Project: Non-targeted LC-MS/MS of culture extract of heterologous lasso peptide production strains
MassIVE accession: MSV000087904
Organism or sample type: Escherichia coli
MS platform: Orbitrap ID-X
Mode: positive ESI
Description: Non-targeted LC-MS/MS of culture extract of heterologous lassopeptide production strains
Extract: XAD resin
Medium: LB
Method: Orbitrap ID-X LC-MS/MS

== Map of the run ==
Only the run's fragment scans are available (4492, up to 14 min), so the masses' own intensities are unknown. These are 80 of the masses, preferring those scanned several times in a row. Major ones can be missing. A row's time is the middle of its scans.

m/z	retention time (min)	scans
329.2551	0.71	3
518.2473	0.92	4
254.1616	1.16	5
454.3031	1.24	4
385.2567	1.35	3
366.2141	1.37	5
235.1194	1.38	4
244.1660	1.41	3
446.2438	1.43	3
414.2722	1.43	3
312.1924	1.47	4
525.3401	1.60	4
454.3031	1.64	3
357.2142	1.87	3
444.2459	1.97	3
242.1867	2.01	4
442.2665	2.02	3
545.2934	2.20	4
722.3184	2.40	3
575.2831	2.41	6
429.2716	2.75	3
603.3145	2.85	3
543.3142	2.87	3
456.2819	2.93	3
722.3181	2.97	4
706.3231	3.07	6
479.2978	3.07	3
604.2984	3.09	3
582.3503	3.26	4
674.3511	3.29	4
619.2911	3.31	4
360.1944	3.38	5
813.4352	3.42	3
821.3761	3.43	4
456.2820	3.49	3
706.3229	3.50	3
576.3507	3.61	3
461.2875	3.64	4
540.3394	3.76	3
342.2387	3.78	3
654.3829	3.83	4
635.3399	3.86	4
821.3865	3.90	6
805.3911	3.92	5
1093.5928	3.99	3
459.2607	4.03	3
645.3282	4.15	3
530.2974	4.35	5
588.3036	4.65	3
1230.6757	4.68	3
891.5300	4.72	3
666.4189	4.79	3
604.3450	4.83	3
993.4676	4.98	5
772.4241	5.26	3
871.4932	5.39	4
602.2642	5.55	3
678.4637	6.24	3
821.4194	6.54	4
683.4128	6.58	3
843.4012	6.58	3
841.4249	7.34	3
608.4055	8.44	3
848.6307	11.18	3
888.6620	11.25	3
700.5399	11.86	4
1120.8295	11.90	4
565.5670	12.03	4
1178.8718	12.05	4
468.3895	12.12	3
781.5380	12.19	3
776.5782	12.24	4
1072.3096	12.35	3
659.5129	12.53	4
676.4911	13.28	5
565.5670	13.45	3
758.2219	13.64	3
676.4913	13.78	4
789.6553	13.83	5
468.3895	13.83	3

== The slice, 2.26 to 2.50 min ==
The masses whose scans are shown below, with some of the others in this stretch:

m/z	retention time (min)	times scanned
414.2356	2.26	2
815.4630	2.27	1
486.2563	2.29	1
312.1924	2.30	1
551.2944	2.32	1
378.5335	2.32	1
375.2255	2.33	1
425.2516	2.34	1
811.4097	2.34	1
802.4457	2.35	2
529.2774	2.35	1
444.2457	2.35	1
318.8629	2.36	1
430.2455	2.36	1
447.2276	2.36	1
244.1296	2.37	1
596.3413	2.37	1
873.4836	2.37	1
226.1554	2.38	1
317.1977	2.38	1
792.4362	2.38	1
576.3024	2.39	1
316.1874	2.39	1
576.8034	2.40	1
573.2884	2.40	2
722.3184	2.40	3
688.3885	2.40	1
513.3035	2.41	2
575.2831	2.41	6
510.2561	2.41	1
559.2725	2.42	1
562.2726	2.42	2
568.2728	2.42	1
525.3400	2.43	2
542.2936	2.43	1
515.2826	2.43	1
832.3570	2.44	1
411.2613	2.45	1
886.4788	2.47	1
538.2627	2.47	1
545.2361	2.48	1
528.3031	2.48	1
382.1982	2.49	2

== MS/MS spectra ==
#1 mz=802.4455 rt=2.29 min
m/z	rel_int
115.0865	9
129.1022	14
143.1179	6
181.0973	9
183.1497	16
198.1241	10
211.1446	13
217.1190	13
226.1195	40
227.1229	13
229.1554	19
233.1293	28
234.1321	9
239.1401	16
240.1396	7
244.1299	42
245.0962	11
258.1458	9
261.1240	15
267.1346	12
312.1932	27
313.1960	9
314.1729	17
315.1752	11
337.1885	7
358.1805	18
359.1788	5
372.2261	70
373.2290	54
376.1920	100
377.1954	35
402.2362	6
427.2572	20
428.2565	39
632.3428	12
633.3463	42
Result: C38H60N9O10+; most likely C38H59N9O10 as [M+H]+. No structure assigned. Likely class: Carboxylic acids and derivatives. A better scan would help confirm this.
Structure candidates for C38H59N9O10 [M+H]+, most likely first: CC(NC(=O)C(N)CCCCN)C(=O)NC(C(=O)N1CCCC1C(=O)NC(Cc1ccc(O)cc1)C(=O)N1CCCC1C(=O)NC(CCC(N)=O)C(=O)O)C(C)C 0.42 | CC(N)C(=O)NC(CCCCN)C(=O)NC(C(=O)N1CCCC1C(=O)NC(Cc1ccc(O)cc1)C(=O)N1CCCC1C(=O)NC(CCC(N)=O)C(=O)O)C(C)C (in silico) 0.03 | something else 0.55

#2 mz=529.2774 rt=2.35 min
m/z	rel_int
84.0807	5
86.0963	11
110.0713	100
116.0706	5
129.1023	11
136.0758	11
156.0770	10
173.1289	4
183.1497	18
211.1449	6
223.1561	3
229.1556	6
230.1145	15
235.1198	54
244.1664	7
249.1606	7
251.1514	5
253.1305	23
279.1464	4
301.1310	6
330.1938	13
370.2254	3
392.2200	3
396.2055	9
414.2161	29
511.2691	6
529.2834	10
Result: By mass alone: 156.0770 C6H10N3O2+, 136.0758 C8H10NO+, 129.1023 C6H13N2O+, 110.0713 C5H8N3+, 86.0963 C5H12N+. Often a marker: 110.0713 (histidine immonium); isomers are possible. Tentative formulas, best first: C26H37N6O6+, score 0.09.

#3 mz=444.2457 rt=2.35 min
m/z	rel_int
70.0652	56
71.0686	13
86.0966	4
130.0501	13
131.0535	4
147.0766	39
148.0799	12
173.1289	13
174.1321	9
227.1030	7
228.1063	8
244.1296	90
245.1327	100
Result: C19H34N5O7+; most likely C19H33N5O7 as [M+H]+. No structure assigned.
Structure candidates for C19H33N5O7 [M+H]+, most likely first: CCC(C)C(NC(=O)C(N)CO)C(=O)N1CCCC1C(=O)NC(CCC(N)=O)C(=O)O (in silico) 0.07 | CC(C)CC(NC(=O)C(N)CO)C(=O)N1CCCC1C(=O)NC(CCC(N)=O)C(=O)O (in silico) 0.06 | something else 0.87

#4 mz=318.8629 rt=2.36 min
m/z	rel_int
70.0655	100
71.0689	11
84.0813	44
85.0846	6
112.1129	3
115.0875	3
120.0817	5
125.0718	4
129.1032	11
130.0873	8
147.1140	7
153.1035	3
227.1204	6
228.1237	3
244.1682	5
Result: By mass alone: 84.0813 C5H10N+, 70.0655 C4H8N+. Often a marker: 84.0813 (lysine or pipecolate immonium), 70.0655 (proline immonium); isomers are possible.

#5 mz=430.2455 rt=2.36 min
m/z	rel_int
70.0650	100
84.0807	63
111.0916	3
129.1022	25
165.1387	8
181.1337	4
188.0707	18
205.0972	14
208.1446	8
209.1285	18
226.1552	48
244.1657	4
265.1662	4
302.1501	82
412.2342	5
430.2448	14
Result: [M+H]+ of C22H31N5O4; probably NCCCCC(N)C(=O)N1CCCC1C(=O)NC(Cc1c[nH]c2ccccc12)C(=O)O or a near isomer. Likely class: Carboxylic acids and derivatives.

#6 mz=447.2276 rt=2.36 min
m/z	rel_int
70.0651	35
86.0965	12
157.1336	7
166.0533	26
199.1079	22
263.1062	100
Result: Reads as magnesium adduct ion (MgC15H36N4O8Na+).

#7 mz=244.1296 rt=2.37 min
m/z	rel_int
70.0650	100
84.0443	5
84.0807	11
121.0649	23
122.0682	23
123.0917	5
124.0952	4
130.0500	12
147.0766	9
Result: [M+H]+ of C10H17N3O4; probably Pro-Gln, NC(=O)CCC(NC(=O)C1CCCN1)C(=O)O or a near isomer. Likely class: Carboxylic acids and derivatives.
Structure candidates for C10H17N3O4 [M+H]+, most likely first: Pro-Gln, NC(=O)CCC(NC(=O)C1CCCN1)C(=O)O 0.19 | something else 0.81

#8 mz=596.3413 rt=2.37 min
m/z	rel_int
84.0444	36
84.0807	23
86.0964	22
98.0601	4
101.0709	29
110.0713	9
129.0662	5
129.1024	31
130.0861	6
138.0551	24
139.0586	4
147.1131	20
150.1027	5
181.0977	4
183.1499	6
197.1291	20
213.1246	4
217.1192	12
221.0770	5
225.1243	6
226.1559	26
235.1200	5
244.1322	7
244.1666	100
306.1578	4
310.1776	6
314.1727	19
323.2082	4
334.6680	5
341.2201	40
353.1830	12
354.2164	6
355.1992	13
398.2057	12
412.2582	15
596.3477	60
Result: By mass alone: 138.0551 C7H8NO2+, 129.1024 C6H13N2O+, 101.0709 C4H9N2O+, 84.0807 C5H10N+, 84.0444 C4H6NO+. Often a marker: 84.0807 (lysine or pipecolate immonium), 84.0444 (glutamate or glutamine fragment); isomers are possible.

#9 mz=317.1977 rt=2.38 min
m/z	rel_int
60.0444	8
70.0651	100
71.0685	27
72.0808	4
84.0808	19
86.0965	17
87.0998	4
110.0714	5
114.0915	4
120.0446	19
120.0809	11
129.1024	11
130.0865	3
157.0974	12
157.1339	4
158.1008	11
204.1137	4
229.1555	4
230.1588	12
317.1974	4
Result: By mass alone: 157.0974 C7H13N2O2+, 120.0809 C8H10N+, 86.0965 C5H12N+, 84.0808 C5H10N+, 70.0651 C4H8N+. Often a marker: 86.0965 (leucine or isoleucine immonium), 84.0808 (lysine or pipecolate immonium), 70.0651 (proline immonium); isomers are possible. Tentative formulas, best first: C17H25N4O2+, score 0.15.

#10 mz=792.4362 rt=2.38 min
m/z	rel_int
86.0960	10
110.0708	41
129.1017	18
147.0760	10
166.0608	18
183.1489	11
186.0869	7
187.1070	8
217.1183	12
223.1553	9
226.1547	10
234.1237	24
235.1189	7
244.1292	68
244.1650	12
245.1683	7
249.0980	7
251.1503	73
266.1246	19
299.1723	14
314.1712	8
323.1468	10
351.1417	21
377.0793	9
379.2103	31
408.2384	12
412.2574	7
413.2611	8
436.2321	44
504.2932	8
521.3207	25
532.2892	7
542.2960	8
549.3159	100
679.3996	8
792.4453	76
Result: By mass alone: 147.0760 C5H11N2O3+, 110.0708 C5H8N3+, 86.0960 C5H12N+. Often a marker: 110.0708 (histidine immonium); isomers are possible.

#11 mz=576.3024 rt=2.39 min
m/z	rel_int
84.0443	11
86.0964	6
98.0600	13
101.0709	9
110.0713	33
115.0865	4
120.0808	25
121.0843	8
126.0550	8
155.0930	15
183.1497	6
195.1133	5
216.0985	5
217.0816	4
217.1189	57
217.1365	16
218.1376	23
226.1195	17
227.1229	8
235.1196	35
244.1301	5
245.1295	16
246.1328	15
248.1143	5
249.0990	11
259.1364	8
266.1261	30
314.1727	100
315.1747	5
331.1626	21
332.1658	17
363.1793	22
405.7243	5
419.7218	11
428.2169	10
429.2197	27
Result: Ion formula probably C26H43N5NaO8+. Another ion of the same compound would help confirm this.

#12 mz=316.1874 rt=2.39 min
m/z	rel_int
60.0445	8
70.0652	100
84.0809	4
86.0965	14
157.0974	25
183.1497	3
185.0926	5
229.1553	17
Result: Tentatively Ser-Pro-Ile, CCC(C)C(NC(=O)C1CCCN1C(=O)C(N)CO)C(=O)O or a related isomer (C14H25N3O5, [M+H]+).

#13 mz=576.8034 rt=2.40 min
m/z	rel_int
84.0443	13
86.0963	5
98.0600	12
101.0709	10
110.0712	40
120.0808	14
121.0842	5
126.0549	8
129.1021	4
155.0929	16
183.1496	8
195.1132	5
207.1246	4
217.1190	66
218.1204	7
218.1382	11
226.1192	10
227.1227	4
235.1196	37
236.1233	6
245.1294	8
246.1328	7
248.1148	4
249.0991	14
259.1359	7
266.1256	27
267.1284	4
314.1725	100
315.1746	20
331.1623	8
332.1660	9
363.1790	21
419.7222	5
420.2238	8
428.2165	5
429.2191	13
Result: By mass alone: 155.0929 C6H11N4O+, 120.0808 C8H10N+, 110.0712 C5H8N3+, 98.0600 C5H8NO+, 84.0443 C4H6NO+. Often a marker: 110.0712 (histidine immonium); isomers are possible.

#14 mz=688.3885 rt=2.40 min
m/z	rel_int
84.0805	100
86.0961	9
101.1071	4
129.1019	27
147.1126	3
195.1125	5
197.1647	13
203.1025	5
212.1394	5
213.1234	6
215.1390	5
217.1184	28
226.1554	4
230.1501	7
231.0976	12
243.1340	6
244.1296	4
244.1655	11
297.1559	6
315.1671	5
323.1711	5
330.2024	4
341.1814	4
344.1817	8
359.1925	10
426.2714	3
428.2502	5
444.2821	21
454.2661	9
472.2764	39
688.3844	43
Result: C30H54N7O11+; most likely C30H53N7O11 as [M+H]+. No structure assigned. Likely class: Polypeptides.

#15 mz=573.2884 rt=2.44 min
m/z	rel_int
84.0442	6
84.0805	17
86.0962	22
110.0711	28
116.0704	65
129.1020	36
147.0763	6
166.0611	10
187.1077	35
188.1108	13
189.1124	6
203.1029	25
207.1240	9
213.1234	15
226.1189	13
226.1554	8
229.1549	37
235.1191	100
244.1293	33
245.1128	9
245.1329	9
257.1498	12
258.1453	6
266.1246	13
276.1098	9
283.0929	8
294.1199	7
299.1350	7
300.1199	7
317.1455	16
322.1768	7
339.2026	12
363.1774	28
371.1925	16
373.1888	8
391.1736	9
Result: C24H41N6O10+; most likely C24H40N6O10 as [M+H]+. No structure assigned. A better scan would help confirm this.

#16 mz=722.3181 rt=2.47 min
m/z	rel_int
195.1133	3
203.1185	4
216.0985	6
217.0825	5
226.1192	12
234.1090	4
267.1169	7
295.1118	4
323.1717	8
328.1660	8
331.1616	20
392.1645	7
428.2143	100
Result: Ion formula probably C32H48N7O10S+.
Structure candidates for C32H47N7O10S [M+H]+, most likely first: CS(=O)CCC(N)C(=O)NC(Cc1ccccc1)C(=O)N1CCCC1C(=O)N1CCCC1C(=O)NC(CCC(N)=O)C(=O)NC(CO)C(=O)O (in silico) 0.10 | something else 0.90

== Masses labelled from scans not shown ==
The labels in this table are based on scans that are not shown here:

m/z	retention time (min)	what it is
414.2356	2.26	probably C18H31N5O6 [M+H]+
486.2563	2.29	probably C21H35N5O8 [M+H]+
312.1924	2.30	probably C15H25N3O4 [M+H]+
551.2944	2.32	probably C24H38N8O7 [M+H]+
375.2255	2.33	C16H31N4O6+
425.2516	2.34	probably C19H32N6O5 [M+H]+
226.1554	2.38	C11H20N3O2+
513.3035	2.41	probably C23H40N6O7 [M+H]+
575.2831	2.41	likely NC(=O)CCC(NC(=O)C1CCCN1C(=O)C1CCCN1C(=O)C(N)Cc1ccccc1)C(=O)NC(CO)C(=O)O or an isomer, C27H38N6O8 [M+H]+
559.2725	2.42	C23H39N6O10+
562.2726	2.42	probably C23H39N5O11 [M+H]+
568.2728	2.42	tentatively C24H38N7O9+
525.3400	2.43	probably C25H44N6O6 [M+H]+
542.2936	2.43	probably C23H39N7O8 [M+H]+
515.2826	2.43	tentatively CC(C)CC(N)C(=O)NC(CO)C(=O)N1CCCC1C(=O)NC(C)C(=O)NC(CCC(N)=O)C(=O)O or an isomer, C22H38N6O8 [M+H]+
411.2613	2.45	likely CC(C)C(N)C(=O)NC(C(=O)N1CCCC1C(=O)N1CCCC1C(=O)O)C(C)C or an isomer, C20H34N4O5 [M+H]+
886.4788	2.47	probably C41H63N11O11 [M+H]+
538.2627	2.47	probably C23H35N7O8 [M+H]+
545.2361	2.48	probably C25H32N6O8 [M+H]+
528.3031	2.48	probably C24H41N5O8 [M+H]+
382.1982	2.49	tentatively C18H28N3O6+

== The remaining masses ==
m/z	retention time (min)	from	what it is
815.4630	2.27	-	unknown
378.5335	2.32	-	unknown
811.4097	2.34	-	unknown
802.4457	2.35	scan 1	probably C38H59N9O10 [M+H]+
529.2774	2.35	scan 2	unknown
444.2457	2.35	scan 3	probably C19H33N5O7 [M+H]+
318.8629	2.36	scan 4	unknown
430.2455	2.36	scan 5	likely NCCCCC(N)C(=O)N1CCCC1C(=O)NC(Cc1c[nH]c2ccccc12)C(=O)O or an isomer, C22H31N5O4 [M+H]+
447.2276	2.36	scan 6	probably a magnesium adduct ion
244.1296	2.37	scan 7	likely Pro-Gln or an isomer, C10H17N3O4 [M+H]+
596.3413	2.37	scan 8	unknown
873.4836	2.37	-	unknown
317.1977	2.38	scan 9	unknown
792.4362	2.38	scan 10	unknown
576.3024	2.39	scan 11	tentatively C26H43N5NaO8+
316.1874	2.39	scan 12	tentatively Ser-Pro-Ile or an isomer, C14H25N3O5 [M+H]+
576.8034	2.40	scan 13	unknown
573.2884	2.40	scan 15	probably C24H40N6O10 [M+H]+
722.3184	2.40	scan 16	tentatively C32H48N7O10S+
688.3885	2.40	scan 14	probably C30H53N7O11 [M+H]+
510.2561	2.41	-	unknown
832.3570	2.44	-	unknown